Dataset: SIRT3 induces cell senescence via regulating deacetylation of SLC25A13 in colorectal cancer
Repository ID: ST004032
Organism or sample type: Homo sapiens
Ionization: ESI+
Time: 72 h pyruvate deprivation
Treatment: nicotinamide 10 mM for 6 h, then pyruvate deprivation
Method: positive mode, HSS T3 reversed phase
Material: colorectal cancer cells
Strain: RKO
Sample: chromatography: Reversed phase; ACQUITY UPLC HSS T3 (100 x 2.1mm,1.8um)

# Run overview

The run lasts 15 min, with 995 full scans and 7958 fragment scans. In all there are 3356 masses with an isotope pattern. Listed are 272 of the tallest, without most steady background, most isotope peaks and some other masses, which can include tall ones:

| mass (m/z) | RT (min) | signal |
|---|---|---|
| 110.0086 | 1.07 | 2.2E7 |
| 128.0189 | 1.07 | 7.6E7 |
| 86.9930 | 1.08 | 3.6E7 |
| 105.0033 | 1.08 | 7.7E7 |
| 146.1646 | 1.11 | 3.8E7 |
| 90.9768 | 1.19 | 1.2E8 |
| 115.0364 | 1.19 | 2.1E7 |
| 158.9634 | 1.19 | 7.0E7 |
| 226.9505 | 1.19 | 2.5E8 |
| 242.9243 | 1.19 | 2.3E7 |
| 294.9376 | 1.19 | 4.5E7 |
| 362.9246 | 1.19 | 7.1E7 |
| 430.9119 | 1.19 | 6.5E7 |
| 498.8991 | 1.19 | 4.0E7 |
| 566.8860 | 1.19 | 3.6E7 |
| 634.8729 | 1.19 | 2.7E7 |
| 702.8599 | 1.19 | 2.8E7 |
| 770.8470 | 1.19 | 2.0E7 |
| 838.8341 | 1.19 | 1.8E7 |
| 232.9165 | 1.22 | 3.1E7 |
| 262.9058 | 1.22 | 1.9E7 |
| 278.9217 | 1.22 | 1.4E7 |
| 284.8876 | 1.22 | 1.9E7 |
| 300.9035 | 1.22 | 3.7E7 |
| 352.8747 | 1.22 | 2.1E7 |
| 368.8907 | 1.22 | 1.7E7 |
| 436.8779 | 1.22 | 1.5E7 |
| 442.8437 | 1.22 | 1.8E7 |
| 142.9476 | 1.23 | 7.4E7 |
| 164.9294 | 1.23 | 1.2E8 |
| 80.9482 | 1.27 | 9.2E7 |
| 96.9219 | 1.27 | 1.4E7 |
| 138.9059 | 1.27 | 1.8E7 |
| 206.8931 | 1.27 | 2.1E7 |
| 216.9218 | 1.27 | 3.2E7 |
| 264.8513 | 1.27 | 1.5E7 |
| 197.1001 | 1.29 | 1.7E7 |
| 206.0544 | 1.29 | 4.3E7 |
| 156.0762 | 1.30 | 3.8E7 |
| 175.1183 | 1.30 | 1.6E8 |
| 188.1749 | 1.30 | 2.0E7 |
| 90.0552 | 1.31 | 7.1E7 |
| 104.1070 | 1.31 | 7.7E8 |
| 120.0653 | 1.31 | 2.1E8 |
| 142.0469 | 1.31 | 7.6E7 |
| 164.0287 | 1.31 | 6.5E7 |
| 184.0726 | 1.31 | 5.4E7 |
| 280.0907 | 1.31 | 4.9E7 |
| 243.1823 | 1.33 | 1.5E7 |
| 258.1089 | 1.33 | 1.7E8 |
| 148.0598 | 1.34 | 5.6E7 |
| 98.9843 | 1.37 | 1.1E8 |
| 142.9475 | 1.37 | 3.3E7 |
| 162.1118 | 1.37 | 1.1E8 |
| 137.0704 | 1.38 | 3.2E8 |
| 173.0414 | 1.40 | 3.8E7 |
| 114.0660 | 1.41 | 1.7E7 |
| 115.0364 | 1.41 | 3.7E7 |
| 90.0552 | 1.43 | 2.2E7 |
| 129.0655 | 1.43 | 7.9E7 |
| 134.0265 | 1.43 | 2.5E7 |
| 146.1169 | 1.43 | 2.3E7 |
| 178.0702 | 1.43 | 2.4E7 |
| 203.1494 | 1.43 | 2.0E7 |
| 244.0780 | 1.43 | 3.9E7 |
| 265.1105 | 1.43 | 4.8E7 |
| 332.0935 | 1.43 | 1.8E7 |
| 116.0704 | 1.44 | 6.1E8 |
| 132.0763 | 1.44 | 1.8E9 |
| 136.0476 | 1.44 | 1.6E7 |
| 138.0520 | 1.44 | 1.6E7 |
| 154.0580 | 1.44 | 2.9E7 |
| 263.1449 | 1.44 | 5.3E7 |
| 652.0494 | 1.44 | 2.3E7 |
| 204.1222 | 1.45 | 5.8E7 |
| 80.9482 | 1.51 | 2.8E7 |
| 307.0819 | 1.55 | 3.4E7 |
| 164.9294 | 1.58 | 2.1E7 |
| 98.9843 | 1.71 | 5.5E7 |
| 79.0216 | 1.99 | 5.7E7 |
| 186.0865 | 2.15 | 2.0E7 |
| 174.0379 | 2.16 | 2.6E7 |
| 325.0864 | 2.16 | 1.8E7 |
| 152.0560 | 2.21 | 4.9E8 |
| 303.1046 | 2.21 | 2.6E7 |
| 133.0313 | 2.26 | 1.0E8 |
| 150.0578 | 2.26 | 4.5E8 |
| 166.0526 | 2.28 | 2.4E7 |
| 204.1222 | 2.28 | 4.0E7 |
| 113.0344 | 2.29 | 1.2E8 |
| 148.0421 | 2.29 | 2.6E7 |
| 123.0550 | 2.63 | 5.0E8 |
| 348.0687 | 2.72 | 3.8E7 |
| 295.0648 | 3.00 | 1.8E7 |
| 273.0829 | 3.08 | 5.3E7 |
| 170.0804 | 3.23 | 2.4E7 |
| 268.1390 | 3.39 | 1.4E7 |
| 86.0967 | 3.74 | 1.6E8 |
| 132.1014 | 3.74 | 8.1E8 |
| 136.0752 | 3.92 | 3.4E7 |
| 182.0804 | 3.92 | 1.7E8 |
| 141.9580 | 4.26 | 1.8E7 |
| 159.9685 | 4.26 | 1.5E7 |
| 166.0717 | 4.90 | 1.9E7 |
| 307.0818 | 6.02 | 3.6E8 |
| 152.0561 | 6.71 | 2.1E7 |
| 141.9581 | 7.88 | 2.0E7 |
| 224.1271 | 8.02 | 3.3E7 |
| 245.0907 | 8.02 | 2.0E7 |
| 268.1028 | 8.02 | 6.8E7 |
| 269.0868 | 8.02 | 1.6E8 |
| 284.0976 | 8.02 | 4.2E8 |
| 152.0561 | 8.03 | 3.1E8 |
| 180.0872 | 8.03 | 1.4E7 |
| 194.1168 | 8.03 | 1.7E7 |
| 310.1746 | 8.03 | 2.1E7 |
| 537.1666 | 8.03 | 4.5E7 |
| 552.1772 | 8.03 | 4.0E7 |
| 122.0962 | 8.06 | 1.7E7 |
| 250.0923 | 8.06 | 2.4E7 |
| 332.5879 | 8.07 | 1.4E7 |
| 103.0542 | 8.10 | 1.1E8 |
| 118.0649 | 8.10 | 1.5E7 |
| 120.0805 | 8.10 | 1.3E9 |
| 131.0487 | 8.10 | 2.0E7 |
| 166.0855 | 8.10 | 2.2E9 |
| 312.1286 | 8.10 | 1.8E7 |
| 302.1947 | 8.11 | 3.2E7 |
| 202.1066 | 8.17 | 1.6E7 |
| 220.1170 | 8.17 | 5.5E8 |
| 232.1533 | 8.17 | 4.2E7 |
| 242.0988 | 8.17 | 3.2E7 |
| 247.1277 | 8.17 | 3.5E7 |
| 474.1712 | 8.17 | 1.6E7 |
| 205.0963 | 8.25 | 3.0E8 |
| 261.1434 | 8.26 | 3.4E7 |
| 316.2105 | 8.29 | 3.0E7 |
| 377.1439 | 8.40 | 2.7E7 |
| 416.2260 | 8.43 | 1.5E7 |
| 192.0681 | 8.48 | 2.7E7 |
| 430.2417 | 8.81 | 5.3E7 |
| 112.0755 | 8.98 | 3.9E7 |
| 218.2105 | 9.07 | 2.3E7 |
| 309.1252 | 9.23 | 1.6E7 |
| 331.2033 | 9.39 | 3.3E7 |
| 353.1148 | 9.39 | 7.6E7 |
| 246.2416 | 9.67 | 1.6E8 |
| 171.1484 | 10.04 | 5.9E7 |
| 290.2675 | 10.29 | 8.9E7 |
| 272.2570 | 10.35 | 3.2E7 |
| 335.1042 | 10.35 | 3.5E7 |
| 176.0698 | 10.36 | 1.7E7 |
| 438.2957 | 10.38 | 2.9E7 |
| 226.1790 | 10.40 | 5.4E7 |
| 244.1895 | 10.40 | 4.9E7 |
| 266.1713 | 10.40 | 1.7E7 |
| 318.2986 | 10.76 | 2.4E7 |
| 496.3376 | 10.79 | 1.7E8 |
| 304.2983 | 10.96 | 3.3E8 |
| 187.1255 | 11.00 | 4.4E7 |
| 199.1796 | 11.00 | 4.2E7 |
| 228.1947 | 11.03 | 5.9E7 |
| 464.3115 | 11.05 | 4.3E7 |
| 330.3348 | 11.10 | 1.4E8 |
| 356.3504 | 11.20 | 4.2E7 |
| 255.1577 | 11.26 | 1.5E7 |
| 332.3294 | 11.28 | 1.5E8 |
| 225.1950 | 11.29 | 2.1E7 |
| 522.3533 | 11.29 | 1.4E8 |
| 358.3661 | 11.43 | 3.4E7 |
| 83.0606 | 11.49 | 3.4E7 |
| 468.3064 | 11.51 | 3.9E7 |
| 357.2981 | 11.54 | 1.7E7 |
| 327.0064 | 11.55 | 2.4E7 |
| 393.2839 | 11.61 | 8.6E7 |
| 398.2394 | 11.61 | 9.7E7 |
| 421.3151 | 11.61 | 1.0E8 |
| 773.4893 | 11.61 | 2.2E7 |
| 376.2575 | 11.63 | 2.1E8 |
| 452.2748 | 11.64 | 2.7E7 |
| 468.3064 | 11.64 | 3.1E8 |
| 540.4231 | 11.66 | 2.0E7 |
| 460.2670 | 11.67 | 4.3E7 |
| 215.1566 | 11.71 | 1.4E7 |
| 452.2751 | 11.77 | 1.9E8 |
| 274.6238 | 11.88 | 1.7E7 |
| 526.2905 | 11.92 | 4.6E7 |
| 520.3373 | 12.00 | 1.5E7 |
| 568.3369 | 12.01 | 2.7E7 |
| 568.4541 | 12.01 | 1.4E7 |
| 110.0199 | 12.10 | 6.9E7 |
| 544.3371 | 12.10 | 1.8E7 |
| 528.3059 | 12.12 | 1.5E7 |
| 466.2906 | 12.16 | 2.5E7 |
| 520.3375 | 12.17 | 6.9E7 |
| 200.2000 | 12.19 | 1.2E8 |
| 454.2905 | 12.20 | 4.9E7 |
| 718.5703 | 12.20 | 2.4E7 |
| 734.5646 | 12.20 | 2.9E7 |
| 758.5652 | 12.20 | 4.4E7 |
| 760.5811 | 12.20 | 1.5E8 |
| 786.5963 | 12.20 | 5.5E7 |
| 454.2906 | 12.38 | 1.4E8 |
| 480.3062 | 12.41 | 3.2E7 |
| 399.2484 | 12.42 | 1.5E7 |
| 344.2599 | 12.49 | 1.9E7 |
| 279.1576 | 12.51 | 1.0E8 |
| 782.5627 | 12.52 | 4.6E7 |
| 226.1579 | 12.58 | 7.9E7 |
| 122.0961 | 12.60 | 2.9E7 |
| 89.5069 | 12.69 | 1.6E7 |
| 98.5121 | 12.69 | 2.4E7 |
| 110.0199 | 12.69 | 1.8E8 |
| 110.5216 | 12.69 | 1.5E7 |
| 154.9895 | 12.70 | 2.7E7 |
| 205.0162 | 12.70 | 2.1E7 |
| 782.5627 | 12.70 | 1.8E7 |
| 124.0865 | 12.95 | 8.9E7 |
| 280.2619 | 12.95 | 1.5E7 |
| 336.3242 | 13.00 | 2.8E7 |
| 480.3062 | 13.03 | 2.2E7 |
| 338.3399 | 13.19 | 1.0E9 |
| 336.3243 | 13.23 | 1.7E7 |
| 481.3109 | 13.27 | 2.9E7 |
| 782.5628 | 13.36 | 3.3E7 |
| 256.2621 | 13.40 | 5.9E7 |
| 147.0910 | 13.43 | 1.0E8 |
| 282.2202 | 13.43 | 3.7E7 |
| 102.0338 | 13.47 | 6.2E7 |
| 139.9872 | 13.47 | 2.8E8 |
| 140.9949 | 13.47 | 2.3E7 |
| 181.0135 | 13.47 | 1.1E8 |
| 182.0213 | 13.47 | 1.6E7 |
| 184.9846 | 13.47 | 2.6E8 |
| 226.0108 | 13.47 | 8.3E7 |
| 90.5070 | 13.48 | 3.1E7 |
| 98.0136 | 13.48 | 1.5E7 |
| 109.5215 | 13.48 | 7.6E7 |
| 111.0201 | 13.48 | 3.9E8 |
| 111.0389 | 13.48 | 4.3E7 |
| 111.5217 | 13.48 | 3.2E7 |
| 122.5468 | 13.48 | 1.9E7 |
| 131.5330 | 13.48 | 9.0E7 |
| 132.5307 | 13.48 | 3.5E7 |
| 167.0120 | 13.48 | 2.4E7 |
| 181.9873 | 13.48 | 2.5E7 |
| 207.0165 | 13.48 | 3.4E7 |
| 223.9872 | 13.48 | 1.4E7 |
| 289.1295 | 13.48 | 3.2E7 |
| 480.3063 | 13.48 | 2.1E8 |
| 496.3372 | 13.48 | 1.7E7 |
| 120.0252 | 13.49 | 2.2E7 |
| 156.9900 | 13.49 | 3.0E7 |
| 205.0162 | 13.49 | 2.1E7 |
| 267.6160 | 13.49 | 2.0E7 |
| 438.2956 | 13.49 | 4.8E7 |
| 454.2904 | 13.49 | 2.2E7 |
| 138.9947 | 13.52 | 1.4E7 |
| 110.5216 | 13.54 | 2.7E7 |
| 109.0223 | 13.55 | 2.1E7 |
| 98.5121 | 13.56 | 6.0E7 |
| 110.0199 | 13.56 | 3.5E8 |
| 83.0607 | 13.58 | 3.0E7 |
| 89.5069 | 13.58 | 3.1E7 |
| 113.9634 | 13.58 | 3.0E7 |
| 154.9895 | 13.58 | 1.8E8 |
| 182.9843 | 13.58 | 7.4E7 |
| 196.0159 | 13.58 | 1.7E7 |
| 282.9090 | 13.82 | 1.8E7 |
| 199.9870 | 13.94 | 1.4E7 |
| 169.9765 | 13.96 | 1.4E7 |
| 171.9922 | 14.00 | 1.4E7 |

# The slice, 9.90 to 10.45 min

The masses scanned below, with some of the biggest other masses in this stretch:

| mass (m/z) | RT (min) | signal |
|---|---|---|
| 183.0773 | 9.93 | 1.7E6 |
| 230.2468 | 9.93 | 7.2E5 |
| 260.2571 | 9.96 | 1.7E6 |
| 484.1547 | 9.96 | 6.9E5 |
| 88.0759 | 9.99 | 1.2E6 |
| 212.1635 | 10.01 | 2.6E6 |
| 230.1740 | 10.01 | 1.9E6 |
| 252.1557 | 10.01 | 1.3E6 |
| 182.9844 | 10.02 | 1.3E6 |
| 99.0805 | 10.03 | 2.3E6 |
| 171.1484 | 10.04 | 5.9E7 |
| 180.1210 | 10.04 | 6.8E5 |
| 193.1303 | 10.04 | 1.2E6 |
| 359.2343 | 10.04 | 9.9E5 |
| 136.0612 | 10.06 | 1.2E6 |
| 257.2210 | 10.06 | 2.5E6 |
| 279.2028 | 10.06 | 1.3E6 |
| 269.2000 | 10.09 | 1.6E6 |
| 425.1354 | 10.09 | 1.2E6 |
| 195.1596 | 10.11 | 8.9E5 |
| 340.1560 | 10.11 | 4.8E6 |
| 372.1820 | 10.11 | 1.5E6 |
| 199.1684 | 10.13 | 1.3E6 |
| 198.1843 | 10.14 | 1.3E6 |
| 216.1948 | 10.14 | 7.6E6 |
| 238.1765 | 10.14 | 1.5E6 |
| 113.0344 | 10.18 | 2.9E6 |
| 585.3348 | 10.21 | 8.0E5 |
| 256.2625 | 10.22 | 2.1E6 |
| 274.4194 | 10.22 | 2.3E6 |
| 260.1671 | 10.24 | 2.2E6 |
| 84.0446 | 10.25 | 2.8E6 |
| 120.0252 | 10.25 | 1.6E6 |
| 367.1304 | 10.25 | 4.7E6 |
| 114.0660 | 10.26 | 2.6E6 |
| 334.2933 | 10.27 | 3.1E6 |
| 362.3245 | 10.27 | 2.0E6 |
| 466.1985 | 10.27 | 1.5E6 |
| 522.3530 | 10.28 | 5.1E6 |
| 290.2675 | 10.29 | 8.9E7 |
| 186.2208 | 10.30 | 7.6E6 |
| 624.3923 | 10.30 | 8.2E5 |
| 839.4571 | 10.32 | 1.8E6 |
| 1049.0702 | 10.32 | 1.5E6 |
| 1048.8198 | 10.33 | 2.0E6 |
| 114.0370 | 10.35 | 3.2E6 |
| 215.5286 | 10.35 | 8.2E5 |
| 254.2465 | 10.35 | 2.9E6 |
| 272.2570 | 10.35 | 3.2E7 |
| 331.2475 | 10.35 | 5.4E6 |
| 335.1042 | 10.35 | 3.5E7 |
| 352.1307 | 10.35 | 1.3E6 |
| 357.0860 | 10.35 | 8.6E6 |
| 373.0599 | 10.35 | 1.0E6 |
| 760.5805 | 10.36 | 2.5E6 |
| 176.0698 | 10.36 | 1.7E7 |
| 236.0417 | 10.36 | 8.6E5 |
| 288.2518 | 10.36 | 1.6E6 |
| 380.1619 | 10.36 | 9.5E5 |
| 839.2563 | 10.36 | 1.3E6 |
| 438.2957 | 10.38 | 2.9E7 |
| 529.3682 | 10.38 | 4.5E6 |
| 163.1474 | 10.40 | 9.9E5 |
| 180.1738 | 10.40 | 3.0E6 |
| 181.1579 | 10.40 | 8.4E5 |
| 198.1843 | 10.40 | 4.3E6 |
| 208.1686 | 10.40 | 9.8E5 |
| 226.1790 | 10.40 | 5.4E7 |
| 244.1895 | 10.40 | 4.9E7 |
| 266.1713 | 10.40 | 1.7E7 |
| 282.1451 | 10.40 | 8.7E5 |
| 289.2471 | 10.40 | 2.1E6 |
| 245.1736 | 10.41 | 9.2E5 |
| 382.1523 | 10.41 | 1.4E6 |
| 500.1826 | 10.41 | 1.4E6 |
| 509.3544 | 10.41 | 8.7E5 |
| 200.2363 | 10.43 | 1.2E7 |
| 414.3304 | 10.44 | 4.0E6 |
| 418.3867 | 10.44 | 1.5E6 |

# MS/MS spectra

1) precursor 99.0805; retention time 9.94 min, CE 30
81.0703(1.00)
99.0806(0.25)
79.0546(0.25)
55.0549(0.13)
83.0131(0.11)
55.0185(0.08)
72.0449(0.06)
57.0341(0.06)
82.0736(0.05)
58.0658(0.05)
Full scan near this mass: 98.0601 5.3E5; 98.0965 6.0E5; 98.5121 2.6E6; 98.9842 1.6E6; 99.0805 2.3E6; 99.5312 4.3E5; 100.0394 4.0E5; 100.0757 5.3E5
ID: Ion C6H11O+, likely [M+H]+ of C6H10O; structure open. (p = 0.78) The spectrum may be mixed.
Assigned peaks: m/z 55.0185 C3H3O+ (C3H8 lost) | m/z 55.0549 C4H7+ (C2H4O lost) | m/z 57.0341 C3H5O+ (C3H6 lost) | m/z 81.0703 C6H9+ (H2O lost) | m/z 99.0806 precursor
Ranked candidates for C6H10O [M+H]+: Cyclohexanone, O=C1CCCCC1: 0.25 | 3-methylcyclopentanone, CC1CCC(=O)C1: 0.08 | 4-hexen-3-one, CC=CC(=O)CC: 0.07 | other: 0.60

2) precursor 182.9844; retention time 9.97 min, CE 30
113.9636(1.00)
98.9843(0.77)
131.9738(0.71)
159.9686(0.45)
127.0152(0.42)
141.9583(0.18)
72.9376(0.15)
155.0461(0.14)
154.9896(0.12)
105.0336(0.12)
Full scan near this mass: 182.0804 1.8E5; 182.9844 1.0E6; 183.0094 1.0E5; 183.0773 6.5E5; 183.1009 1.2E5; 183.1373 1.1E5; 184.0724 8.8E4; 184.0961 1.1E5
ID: Reads as inorganic or metal-containing ion. (p = 0.80) The spectrum may be mixed.

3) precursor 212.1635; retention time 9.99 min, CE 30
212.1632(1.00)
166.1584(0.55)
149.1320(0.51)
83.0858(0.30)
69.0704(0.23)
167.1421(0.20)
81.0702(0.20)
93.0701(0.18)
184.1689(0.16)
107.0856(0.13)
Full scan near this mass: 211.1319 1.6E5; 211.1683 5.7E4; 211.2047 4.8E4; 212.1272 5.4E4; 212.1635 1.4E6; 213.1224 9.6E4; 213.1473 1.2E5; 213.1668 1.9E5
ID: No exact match. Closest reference: Dodecanedioic acid, O=C(O)CCCCCCCCCCC(=O)O ([M+H-H2O]+ 213.1485), shifted by -0.9840 (+HN -O). Ion formula C12H22NO2+. Treat the relationship as a lead only.
Assigned peaks: m/z 69.0704 C5H9+ | m/z 81.0702 C6H9+ | m/z 83.0858 C6H11+ | m/z 93.0701 C7H9+ | m/z 107.0856 C8H11+ | m/z 149.1320 C11H17+ (CH5NO2 lost) | m/z 166.1584 C11H20N+ (CH2O2 lost) | m/z 167.1421 C11H19O+ (CH3NO lost) | m/z 212.1632 precursor

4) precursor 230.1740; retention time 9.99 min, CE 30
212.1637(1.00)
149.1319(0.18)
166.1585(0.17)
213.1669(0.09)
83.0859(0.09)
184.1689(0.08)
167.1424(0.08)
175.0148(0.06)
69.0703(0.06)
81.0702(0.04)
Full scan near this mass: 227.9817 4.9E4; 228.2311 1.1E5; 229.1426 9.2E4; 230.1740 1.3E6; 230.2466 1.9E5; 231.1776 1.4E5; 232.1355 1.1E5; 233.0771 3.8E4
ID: Ion C12H24NO3+, likely [M+H]+ of C12H23NO3; structure open. (p = 0.97). Class: Fatty Acyls.
Assigned peaks: m/z 69.0703 C5H9+ | m/z 81.0702 C6H9+ | m/z 83.0859 C6H11+ | m/z 149.1319 C11H17+ | m/z 166.1585 C11H20N+ (CH2O2 + H2O lost) | m/z 167.1424 C11H19O+ (CH5NO2 lost) | m/z 184.1689 C11H22NO+ (CH2O2 lost) | m/z 212.1637 C12H22NO2+ (H2O lost)
Ranked candidates for C12H23NO3 [M+H]+: 12-amino-12-oxododecanoic acid, NC(=O)CCCCCCCCCCC(=O)O (in silico): 0.21 | other: 0.79

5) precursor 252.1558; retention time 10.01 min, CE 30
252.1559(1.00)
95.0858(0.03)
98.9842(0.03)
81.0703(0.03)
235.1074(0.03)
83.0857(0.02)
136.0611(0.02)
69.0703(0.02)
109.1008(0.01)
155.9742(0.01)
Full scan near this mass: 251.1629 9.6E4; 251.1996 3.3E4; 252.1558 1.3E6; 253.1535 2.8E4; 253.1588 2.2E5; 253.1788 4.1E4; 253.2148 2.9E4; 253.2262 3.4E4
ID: Elutes with scan 4, and together they fit one molecule, C12H23NO3, as [M+H]+ there and [M+Na]+ here. The ion is then C12H23NNaO3+.
Assigned peaks: m/z 69.0703 C5H9+ | m/z 81.0703 C6H9+ | m/z 83.0857 C6H11+ | m/z 95.0858 C7H11+ | m/z 109.1008 C8H13+ | m/z 252.1559 precursor

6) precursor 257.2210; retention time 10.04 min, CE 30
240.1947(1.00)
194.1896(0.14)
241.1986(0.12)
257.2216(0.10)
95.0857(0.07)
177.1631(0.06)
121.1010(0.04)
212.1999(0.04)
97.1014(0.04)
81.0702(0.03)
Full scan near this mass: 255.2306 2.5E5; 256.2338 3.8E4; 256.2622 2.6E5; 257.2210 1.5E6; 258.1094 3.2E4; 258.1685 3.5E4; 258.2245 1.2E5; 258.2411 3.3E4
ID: Ion C14H29N2O2+, likely [M+H]+ of C14H28N2O2; structure open. (p = 0.79). Class: Fatty Acyls.
Assigned peaks: m/z 95.0857 C7H11+ | m/z 121.1010 C9H13+ | m/z 177.1631 C13H21+ | m/z 194.1896 C13H24N+ (CH5NO2 lost) | m/z 212.1999 C13H26NO+ (CH3NO lost) | m/z 240.1947 C14H26NO2+ (NH3 lost) | m/z 257.2216 precursor
Ranked candidates: tetradecanediamide, NC(=O)CCCCCCCCCCCCC(N)=O as [M+H]+: 0.44 | 13-cyanotridecanoic acid, N#CCCCCCCCCCCCCC(=O)O as [M+NH4]+: 0.07 | other: 0.49

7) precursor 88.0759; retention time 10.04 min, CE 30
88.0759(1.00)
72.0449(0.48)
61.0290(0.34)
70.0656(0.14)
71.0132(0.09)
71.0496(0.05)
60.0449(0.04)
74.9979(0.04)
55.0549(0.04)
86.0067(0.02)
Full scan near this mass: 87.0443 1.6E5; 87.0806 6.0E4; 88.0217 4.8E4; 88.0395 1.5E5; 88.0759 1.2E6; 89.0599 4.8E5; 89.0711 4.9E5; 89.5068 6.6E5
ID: Ion C4H10NO+, likely [M+H]+ of C4H9NO; structure open. (p = 0.78).
Assigned peaks: m/z 60.0449 C2H6NO+ (C2H4 lost) | m/z 70.0656 C4H8N+ (H2O lost) | m/z 71.0496 C4H7O+ (NH3 lost) | m/z 72.0449 C3H6NO+ (CH4 lost) | m/z 88.0759 precursor
Ranked candidates for C4H9NO [M+H]+: Dimethylacetamide, CC(=O)N(C)C: 0.22 | Butyramide, CCCC(N)=O: 0.12 | Isobutyramide, CC(C)C(N)=O: 0.08 | other: 0.58

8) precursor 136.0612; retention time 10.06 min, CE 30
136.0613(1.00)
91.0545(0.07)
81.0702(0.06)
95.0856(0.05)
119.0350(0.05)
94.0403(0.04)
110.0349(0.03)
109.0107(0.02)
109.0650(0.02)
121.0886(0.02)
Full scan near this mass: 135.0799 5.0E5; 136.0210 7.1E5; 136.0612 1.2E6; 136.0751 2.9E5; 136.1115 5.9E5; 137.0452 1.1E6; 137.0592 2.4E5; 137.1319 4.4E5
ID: The ion is C5H6N5+. The spectrum may be mixed.

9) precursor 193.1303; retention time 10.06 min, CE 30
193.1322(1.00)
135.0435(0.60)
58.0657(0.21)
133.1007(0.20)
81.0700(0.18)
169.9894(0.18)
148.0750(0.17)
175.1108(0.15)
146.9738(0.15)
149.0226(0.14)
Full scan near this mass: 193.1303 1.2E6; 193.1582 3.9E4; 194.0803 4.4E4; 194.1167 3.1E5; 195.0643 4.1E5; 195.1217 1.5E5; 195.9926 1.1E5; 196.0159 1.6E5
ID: Best ion formula, uncertain: C9H18N2NaO+. This ion alone may not settle the call.

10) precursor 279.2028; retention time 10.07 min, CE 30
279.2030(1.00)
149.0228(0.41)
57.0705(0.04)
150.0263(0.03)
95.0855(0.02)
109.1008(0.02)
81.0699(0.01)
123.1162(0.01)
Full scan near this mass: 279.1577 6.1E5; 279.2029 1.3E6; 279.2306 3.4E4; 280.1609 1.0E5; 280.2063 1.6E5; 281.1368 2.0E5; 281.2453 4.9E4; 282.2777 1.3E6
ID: Comes out with scan 6, and the two masses fit one molecule, C14H28N2O2, as [M+H]+ there and [M+Na]+ here. So this ion is probably C14H28N2NaO2+.

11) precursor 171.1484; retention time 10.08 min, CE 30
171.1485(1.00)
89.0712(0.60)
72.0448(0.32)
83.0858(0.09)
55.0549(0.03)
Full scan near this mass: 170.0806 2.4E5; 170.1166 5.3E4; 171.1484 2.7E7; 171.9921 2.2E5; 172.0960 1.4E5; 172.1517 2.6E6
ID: Ion C9H19N2O+, likely [M+H]+ of C9H18N2O; structure open. (p = 0.91).
Assigned peaks: m/z 55.0549 C4H7+ | m/z 72.0448 C3H6NO+ (C6H13N lost) | m/z 83.0858 C6H11+ (C3H8N2O lost) | m/z 89.0712 C3H9N2O+ (C6H10 lost) | m/z 171.1485 precursor
Ranked candidates for C9H18N2O [M+H]+: 3-Cyclohexyl-1,1-dimethylurea, CN(C)C(=O)NC1CCCCC1: 0.28 | other: 0.72

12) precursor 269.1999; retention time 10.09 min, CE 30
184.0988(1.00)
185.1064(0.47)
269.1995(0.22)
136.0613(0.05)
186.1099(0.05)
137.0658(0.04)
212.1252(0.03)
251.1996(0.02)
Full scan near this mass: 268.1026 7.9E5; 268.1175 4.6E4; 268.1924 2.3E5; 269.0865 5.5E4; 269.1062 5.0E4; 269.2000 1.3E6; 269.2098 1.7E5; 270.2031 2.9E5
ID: Best structure, with high confidence: 6PPD, CC(C)CC(C)Nc1ccc(Nc2ccccc2)cc1 (C18H24N2, [M+H]+). (p = 0.97). Class: Organonitrogen compounds.
Assigned peaks: m/z 184.0988 C12H12N2+• | m/z 185.1064 C12H13N2+ (C6H12 lost) | m/z 269.1995 precursor
Ranked candidates for C18H24N2 [M+H]+: 6PPD, CC(C)CC(C)Nc1ccc(Nc2ccccc2)cc1: 0.97 | other: 0.03

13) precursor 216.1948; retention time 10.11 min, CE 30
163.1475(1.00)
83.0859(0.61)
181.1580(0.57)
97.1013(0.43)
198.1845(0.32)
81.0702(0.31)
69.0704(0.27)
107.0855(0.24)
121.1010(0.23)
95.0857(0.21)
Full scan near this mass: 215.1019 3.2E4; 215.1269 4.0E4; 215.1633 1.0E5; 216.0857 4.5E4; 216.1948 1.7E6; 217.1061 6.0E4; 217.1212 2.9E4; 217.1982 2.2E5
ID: The ion is C12H26NO2+. (p = 1.00). Class: Fatty Acyls.
Assigned peaks: m/z 69.0704 C5H9+ | m/z 81.0702 C6H9+ | m/z 83.0859 C6H11+ | m/z 95.0857 C7H11+ | m/z 97.1013 C7H13+ | m/z 107.0855 C8H11+ | m/z 121.1010 C9H13+ | m/z 163.1475 C12H19+ (2 H2O + NH3 lost) | m/z 181.1580 C12H21O+ (H2O + NH3 lost) | m/z 198.1845 C12H24NO+ (H2O lost)

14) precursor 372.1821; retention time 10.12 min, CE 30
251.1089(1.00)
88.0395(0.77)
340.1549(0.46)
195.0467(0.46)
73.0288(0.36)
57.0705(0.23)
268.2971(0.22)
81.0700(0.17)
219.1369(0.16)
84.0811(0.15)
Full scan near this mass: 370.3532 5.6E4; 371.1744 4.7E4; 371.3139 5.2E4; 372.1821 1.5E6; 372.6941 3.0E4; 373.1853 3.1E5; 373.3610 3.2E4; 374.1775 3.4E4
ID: Low-mass fragments fit 88.0395 C3H6NO2+, 84.0811 C5H10N+, 81.0700 C6H9+, 73.0288 C3H5O2+, 57.0705 C4H9+.

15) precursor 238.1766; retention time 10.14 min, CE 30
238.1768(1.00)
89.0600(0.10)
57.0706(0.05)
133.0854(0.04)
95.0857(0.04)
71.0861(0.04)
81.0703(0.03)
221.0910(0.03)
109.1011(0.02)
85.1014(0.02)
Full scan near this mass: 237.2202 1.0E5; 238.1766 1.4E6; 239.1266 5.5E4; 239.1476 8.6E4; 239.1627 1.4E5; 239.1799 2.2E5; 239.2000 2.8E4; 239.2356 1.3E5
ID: Comes out with scan 13, and the two masses fit one molecule, C12H25NO2, as [M+H]+ there and [M+Na]+ here. That would make the ion C12H25NNaO2+.
Assigned peaks: m/z 57.0706 C4H9+ | m/z 71.0861 C5H11+ | m/z 81.0703 C6H9+ | m/z 85.1014 C6H13+ | m/z 95.0857 C7H11+ | m/z 109.1011 C8H13+ | m/z 238.1768 precursor

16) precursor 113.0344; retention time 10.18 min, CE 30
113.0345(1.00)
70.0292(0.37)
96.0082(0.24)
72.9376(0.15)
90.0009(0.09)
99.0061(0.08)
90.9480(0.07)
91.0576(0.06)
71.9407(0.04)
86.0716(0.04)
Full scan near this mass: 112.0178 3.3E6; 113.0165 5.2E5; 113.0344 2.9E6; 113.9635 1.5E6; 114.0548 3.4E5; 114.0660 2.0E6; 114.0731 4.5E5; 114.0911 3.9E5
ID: Tentatively Uracil, O=c1cc[nH]c(=O)[nH]1 (C4H4N2O2, [M+H]+). (p = 0.55). Class: Diazines.
Assigned peaks: m/z 70.0292 C3H4NO+ (HNCO lost) | m/z 96.0082 C4H2NO2+ (NH3 lost) | m/z 113.0345 precursor
Ranked candidates for C4H4N2O2 [M+H]+: Uracil, O=c1cc[nH]c(=O)[nH]1: 0.55 | other: 0.45

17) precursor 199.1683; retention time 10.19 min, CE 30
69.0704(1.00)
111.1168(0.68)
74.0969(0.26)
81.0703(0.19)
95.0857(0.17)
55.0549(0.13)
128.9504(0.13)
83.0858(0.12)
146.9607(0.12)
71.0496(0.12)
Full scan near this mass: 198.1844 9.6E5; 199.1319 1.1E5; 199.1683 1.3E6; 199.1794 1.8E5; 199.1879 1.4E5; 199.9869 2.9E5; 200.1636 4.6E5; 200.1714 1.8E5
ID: Ion C12H23O2+, likely [M+H]+ of C12H22O2; structure open. (p = 0.87).
Assigned peaks: m/z 55.0549 C4H7+ | m/z 69.0704 C5H9+ | m/z 71.0496 C4H7O+ | m/z 81.0703 C6H9+ | m/z 83.0858 C6H11+ | m/z 95.0857 C7H11+ | m/z 111.1168 C8H15+ (C4H8O2 lost)

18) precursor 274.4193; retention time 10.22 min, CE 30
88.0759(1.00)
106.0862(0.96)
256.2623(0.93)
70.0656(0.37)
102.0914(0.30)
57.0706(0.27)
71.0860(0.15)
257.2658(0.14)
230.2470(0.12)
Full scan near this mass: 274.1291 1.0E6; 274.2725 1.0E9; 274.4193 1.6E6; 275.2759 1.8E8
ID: Low-mass fragments fit 71.0860 C5H11+, 70.0656 C4H8N+. The spectrum may be mixed.

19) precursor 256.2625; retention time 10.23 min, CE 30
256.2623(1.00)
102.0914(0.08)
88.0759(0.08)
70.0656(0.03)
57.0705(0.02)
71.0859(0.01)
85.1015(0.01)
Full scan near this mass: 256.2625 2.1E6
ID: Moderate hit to 4-Dodecylmorpholine, CCCCCCCCCCCCN1CCOCC1; C16H33NO as [M+H]+. The formula is firmer than the structure. The spectrum does not place double bonds or branches.
Assigned peaks: m/z 57.0705 C4H9+ | m/z 70.0656 C4H8N+ | m/z 71.0859 C5H11+ | m/z 88.0759 C4H10NO+ | m/z 102.0914 C5H12NO+ | m/z 256.2623 precursor

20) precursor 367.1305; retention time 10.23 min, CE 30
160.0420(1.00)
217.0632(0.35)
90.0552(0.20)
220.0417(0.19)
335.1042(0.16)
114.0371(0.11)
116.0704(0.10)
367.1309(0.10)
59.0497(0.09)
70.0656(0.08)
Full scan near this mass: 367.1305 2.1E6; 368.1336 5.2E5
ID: [M+H]+ of C17H22N2O5S, probably COC(=O)C(NC(=O)Cc1ccccc1)C1NC(C(=O)O)C(C)(C)S1. (p = 0.72). Class: Carboxylic acids and derivatives.
Assigned peaks: m/z 59.0497 C3H7O+ | m/z 70.0656 C4H8N+ | m/z 90.0552 C3H8NO2+ | m/z 114.0371 C5H8NS+ | m/z 116.0704 C5H10NO2+ | m/z 160.0420 C6H10NO2S+ | m/z 217.0632 C8H13N2O3S+ | m/z 220.0417 C11H10NO2S+ | m/z 367.1309 precursor
Ranked candidates for C17H22N2O5S [M+H]+: COC(=O)C(NC(=O)Cc1ccccc1)C1NC(C(=O)O)C(C)(C)S1: 0.72 | other: 0.28

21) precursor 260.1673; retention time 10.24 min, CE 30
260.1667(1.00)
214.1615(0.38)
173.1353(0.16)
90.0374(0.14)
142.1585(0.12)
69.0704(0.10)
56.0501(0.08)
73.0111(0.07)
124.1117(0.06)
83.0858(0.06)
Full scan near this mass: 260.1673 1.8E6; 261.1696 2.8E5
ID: The ion is C13H26NO2S+. (p = 0.99). Class: Carboxylic acids and derivatives.
Assigned peaks: m/z 56.0501 C3H6N+ | m/z 69.0704 C5H9+ | m/z 73.0111 C3H5S+ | m/z 83.0858 C6H11+ | m/z 90.0374 C3H8NS+ | m/z 124.1117 C8H14N+ | m/z 142.1585 C9H20N+ | m/z 173.1353 C10H21S+ (C3H5NO2 lost) | m/z 214.1615 C12H24NS+ (CH2O2 lost) | m/z 260.1667 precursor

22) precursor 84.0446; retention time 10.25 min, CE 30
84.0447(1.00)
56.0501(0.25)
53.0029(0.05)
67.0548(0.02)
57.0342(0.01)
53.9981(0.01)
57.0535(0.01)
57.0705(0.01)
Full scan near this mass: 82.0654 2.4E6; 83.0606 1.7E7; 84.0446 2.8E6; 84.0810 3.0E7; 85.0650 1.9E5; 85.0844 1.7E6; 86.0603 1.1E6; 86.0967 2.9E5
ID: Precursor loses CO to 56.0501. The spectrum may be mixed.

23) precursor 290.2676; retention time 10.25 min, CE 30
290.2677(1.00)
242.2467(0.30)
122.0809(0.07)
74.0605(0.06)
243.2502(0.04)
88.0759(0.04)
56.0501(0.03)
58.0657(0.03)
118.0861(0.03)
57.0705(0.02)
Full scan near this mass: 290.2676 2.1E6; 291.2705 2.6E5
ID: Ion C16H36NO3+, likely [M+H]+ of C16H35NO3; structure open. (p = 0.90). Class: Organonitrogen compounds.
Assigned peaks: m/z 56.0501 C3H6N+ | m/z 57.0705 C4H9+ | m/z 58.0657 C3H8N+ | m/z 74.0605 C3H8NO+ | m/z 88.0759 C4H10NO+ | m/z 118.0861 C5H12NO2+ | m/z 122.0809 C4H12NO3+ | m/z 242.2467 C15H32NO+ (CH4O2 lost) | m/z 290.2677 precursor
Ranked candidates for C16H35NO3 [M+H]+: N,N-bis(2-hydroxyethyl)dodecan-1-amine oxide, CCCCCCCCCCCC[N+]([O-])(CCO)CCO: 0.49 | other: 0.51

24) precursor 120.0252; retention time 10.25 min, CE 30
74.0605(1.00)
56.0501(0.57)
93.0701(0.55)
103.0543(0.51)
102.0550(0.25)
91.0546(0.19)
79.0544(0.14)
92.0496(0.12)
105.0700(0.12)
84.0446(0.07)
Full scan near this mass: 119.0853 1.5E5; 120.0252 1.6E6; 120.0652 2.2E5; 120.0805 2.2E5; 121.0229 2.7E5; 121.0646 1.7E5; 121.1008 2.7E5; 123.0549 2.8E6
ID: No annotation.

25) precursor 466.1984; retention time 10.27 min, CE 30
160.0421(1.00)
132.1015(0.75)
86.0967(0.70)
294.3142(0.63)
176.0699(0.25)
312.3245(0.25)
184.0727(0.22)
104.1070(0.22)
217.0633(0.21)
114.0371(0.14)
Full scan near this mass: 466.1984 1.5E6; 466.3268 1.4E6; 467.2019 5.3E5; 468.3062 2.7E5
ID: Best ion formula, uncertain: C22H32N3O6S+. (p = 0.53).
Assigned peaks: m/z 86.0967 C5H12N+ | m/z 104.1070 C5H14NO+ | m/z 114.0371 C5H8NS+ | m/z 132.1015 C6H14NO2+ | m/z 160.0421 C6H10NO2S+ | m/z 176.0699 C10H10NO2+
Ranked candidates for C22H31N3O6S [M+H]+: CCC(C)C(NC(=O)C(NC(=O)Cc1ccccc1)C1NC(C(=O)O)C(C)(C)S1)C(=O)O (in silico): 0.08 | CC1(C)SC(C(NC(=O)Cc2ccccc2)C(=O)NCCCCCC(=O)O)NC1C(=O)O: 0.06 | other: 0.86

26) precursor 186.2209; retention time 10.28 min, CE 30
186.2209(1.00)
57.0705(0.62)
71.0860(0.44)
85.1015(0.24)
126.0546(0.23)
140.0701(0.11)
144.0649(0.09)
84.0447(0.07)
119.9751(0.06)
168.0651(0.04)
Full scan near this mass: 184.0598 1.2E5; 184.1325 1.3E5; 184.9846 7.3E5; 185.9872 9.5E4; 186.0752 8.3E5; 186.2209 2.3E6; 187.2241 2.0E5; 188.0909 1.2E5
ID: The ion is C12H28N+. (p = 0.97). Class: Organonitrogen compounds. This scan alone may not settle the call.
Assigned peaks: m/z 57.0705 C4H9+ | m/z 71.0860 C5H11+ | m/z 85.1015 C6H13+ | m/z 186.2209 precursor

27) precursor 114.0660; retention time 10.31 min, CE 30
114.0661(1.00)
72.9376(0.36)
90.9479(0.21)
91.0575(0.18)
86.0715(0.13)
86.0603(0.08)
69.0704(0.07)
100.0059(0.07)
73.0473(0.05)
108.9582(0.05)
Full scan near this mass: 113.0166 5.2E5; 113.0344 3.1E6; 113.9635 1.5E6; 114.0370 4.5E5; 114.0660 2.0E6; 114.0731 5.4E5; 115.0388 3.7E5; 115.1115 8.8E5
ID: Best ion formula, uncertain: C4H8N3O+. This spectrum alone may not be enough to confirm it. The spectrum may be mixed.

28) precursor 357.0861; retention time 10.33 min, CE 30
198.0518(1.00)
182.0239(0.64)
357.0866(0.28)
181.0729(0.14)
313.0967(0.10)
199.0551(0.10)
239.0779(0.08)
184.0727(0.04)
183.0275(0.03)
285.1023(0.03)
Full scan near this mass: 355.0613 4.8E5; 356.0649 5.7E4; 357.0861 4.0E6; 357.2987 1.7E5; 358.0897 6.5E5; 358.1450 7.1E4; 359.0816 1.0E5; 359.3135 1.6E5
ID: Likely Penicillin G, CC1(C)SC2C(NC(=O)Cc3ccccc3)C(=O)N2C1C(=O)O or a close isomer (C16H18N2O4S, [M+Na]+). (p = 0.89). Class: Peptidomimetics.
Assigned peaks: m/z 181.0729 C10H10N2Na+ | m/z 198.0518 C10H9NNaO2+ | m/z 357.0866 precursor

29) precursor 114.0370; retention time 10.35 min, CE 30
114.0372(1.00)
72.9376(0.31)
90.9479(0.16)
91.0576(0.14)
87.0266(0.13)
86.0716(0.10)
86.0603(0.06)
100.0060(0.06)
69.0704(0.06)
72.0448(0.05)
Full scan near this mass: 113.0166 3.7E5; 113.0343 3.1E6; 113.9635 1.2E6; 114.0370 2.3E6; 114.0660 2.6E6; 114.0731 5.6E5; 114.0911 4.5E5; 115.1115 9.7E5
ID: Best ion formula, uncertain: C5H8NS+. The spectrum may be mixed.

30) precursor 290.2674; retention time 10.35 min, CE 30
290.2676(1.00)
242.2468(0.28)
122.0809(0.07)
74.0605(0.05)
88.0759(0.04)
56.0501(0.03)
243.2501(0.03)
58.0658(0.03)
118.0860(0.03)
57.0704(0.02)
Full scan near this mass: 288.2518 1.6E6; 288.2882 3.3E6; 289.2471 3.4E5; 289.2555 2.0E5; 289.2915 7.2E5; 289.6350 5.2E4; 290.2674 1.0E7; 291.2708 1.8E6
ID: The ion is C16H36NO3+. (p = 0.99). Class: Organonitrogen compounds.
Assigned peaks: m/z 56.0501 C3H6N+ | m/z 57.0704 C4H9+ | m/z 58.0658 C3H8N+ | m/z 74.0605 C3H8NO+ | m/z 88.0759 C4H10NO+ | m/z 118.0860 C5H12NO2+ | m/z 122.0809 C4H12NO3+ | m/z 242.2468 C15H32NO+ (CH4O2 lost) | m/z 290.2676 precursor

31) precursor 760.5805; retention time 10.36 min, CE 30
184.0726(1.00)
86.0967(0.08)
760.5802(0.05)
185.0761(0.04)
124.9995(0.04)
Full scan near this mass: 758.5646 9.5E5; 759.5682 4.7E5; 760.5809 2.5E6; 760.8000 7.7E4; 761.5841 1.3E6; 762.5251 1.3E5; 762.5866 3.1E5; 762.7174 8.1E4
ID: phosphatidylcholine; PC 34:1; C42H82NO8P; [M+H]+.
Assigned peaks: m/z 86.0967 C5H12N+ | m/z 184.0726 C5H15NO4P+ | m/z 760.5802 precursor

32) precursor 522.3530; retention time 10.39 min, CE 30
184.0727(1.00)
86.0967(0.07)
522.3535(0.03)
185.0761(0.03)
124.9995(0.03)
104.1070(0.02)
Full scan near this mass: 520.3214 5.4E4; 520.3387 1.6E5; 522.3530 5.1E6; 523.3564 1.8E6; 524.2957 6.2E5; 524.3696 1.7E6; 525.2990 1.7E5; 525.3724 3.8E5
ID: [M+H]+ of LPC 18:1, C26H52NO7P (rule-based lipid annotation).
Assigned peaks: m/z 86.0967 C5H12N+ | m/z 184.0727 C5H15NO4P+ | m/z 522.3535 precursor

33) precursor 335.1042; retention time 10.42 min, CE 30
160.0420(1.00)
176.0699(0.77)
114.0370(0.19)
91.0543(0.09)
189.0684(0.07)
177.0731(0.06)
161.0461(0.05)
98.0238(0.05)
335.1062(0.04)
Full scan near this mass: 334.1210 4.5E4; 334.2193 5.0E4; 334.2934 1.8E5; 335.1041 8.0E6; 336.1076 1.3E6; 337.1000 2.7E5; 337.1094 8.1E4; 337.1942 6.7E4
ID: Elutes with scan 28, and together they fit one molecule, C16H18N2O4S, as [M+Na]+ there and [M+H]+ here. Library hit: Penicillin G; C16H18N2O4S; [M+H]+; C(=O)(O)C1N2C(=O)C(NC(=O)Cc3ccccc3)C2SC1(C)C. (Organic acids and derivatives / Carboxylic acids and derivatives).
Assigned peaks: m/z 114.0370 C5H8NS+ | m/z 160.0420 C6H10NO2S+ | m/z 176.0699 C10H10NO2+ | m/z 189.0684 C7H13N2O2S+ | m/z 335.1062 precursor

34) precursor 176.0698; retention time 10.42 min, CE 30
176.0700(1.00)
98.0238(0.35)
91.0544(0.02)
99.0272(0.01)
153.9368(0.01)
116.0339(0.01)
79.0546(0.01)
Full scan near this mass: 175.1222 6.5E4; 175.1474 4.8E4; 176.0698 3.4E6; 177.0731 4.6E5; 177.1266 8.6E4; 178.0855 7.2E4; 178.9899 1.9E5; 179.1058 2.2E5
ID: The ion is C10H10NO2+. Possibly formed in the source. (p = 0.99).
Assigned peaks: m/z 91.0544 C7H7+ (C3H3NO2 lost) | m/z 98.0238 C4H4NO2+ (C6H6 lost) | m/z 176.0700 precursor

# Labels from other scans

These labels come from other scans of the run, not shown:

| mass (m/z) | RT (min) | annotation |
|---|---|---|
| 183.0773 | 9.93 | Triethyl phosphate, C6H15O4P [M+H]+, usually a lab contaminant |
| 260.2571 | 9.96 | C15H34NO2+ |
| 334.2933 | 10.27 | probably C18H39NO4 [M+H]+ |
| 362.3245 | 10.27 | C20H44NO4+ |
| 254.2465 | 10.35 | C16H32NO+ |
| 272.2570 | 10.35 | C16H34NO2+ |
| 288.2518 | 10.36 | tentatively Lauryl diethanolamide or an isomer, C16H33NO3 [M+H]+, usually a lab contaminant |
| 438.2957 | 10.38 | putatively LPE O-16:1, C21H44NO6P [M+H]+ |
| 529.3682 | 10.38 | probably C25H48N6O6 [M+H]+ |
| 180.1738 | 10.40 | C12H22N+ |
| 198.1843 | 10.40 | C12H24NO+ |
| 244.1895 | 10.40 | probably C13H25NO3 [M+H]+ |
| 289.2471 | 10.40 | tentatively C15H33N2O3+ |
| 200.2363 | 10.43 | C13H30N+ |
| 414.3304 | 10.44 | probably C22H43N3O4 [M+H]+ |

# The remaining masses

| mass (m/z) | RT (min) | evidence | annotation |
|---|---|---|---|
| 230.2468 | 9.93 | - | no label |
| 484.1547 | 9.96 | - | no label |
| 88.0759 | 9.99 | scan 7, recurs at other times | probably C4H9NO [M+H]+ (perhaps background, or a peak's tail) |
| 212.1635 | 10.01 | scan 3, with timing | probably [M+H-H2O]+ of the molecule that gives 230.1740 (C12H23NO3) |
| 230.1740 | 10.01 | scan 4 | probably C12H23NO3 [M+H]+ |
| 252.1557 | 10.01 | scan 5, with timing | probably [M+Na]+ of the molecule that gives 230.1740 (C12H23NO3) |
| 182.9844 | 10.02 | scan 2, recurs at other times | probably an inorganic or metal-containing ion (perhaps background, or a peak's tail) |
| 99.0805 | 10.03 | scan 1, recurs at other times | probably C6H10O [M+H]+ (the spectrum may be mixed) (perhaps background, or a peak's tail) |
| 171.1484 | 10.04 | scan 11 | probably C9H18N2O [M+H]+ |
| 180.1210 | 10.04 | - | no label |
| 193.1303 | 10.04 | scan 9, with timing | probably [M+Na]+ of the molecule that gives 171.1484 (C9H18N2O) |
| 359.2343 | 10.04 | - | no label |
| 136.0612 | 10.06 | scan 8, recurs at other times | probably C5H6N5+ (the spectrum may be mixed) (perhaps background, or a peak's tail) |
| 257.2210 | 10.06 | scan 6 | probably C14H28N2O2 [M+H]+ |
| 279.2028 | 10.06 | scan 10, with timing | probably [M+Na]+ of the molecule that gives 257.2210 (C14H28N2O2) |
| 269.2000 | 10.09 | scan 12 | 6PPD, C18H24N2 [M+H]+, usually a lab contaminant |
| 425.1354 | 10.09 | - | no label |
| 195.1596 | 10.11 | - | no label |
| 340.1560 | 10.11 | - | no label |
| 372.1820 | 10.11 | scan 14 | no label |
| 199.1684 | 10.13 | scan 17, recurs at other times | probably C12H22O2 [M+H]+ (perhaps background, or a peak's tail) |
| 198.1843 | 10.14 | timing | probably [M+H-H2O]+ of the molecule that gives 216.1948 (C12H25NO2) |
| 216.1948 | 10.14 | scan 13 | C12H26NO2+, which with 238.1765 and 198.1843 fits [M+H]+ of C12H25NO2 |
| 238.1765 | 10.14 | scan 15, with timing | probably [M+Na]+ of the molecule that gives 216.1948 (C12H25NO2) |
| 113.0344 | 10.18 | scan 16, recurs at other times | tentatively Uracil, C4H4N2O2 [M+H]+ (perhaps background, or a peak's tail) |
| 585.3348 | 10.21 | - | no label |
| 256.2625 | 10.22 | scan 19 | tentatively 4-Dodecylmorpholine or an isomer, C16H33NO [M+H]+, usually a lab contaminant |
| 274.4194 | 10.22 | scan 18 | no label |
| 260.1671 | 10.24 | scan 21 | C13H26NO2S+ |
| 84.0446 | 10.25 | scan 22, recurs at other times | no label (perhaps background, or a peak's tail) |
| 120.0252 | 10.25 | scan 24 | no label |
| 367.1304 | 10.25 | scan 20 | likely COC(=O)C(NC(=O)Cc1ccccc1)C1NC(C(=O)O)C(C)(C)S1, C17H22N2O5S [M+H]+ |
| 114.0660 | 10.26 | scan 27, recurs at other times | tentatively C4H8N3O+ (the spectrum may be mixed) (perhaps background, or a peak's tail) |
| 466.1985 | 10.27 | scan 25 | tentatively C22H32N3O6S+ |
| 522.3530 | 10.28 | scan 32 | LPC 18:1, C26H52NO7P [M+H]+ |
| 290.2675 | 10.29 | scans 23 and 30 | probably C16H35NO3 [M+H]+ |
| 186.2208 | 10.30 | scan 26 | probably C12H28N+ |
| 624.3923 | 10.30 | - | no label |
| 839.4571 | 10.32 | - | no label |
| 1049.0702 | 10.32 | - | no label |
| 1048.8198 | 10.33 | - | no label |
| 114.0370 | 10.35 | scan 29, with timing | C5H8NS+, probably an in-source fragment of the molecule that gives 335.1042 (putatively Penicillin G) |
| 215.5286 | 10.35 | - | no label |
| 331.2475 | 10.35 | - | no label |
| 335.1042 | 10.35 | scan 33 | putatively Penicillin G, C16H18N2O4S [M+H]+ |
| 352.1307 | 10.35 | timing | probably [M+NH4]+ of the molecule that gives 335.1042 (putatively Penicillin G) |
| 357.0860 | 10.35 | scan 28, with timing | probably [M+Na]+ of the molecule that gives 335.1042 (putatively Penicillin G) |
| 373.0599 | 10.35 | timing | probably [M+K]+ of the molecule that gives 335.1042 (putatively Penicillin G) |
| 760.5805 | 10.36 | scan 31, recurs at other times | PC 34:1, C42H82NO8P [M+H]+ (perhaps background, or a peak's tail) |
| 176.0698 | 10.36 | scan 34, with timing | C10H10NO2+, probably an in-source fragment of the molecule that gives 335.1042 (putatively Penicillin G) |
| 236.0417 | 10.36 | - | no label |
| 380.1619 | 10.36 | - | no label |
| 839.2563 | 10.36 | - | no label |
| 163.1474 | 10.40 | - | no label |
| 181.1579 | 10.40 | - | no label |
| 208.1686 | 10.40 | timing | probably [M+H-2H2O]+ of the molecule that gives 244.1895 (C13H25NO3) |
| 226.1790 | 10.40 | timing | probably [M+H-H2O]+ of the molecule that gives 244.1895 (C13H25NO3) |
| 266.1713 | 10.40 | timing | probably [M+Na]+ of the molecule that gives 244.1895 (C13H25NO3) |
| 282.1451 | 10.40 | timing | probably [M+K]+ of the molecule that gives 244.1895 (C13H25NO3) |
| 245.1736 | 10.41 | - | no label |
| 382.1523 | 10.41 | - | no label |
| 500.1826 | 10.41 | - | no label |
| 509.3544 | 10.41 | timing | probably [2M+Na]+ of the molecule that gives 244.1895 (C13H25NO3) |
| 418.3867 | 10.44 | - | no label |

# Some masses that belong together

- At 10.01 min, 3 masses probably come from one molecule, C12H23NO3: 230.1740 [M+H]+, 252.1557 [M+Na]+ and 212.1635 [M+H-H2O]+.
- At 10.04 min, 2 masses probably come from one molecule, C9H18N2O: 171.1484 [M+H]+ and 193.1303 [M+Na]+.
- At 10.06 min, 2 masses probably come from one molecule, C14H28N2O2: 257.2210 [M+H]+ and 279.2028 [M+Na]+.
- At 10.14 min, 3 masses probably come from one molecule, C12H25NO2: 216.1948 [M+H]+, 238.1765 [M+Na]+ and 198.1843 [M+H-H2O]+.
- At 10.35 min, 6 masses probably come from one molecule, putatively Penicillin G (C16H18N2O4S): 335.1042 [M+H]+, 357.0860 [M+Na]+, 352.1307 [M+NH4]+, 373.0599 [M+K]+, 114.0370 fragment and 176.0698 fragment.
- At 10.40 min, 6 masses probably come from one molecule, C13H25NO3: 244.1895 [M+H]+, 266.1713 [M+Na]+, 282.1451 [M+K]+, 226.1790 [M+H-H2O]+, 208.1686 [M+H-2H2O]+ and 509.3544 [2M+Na]+.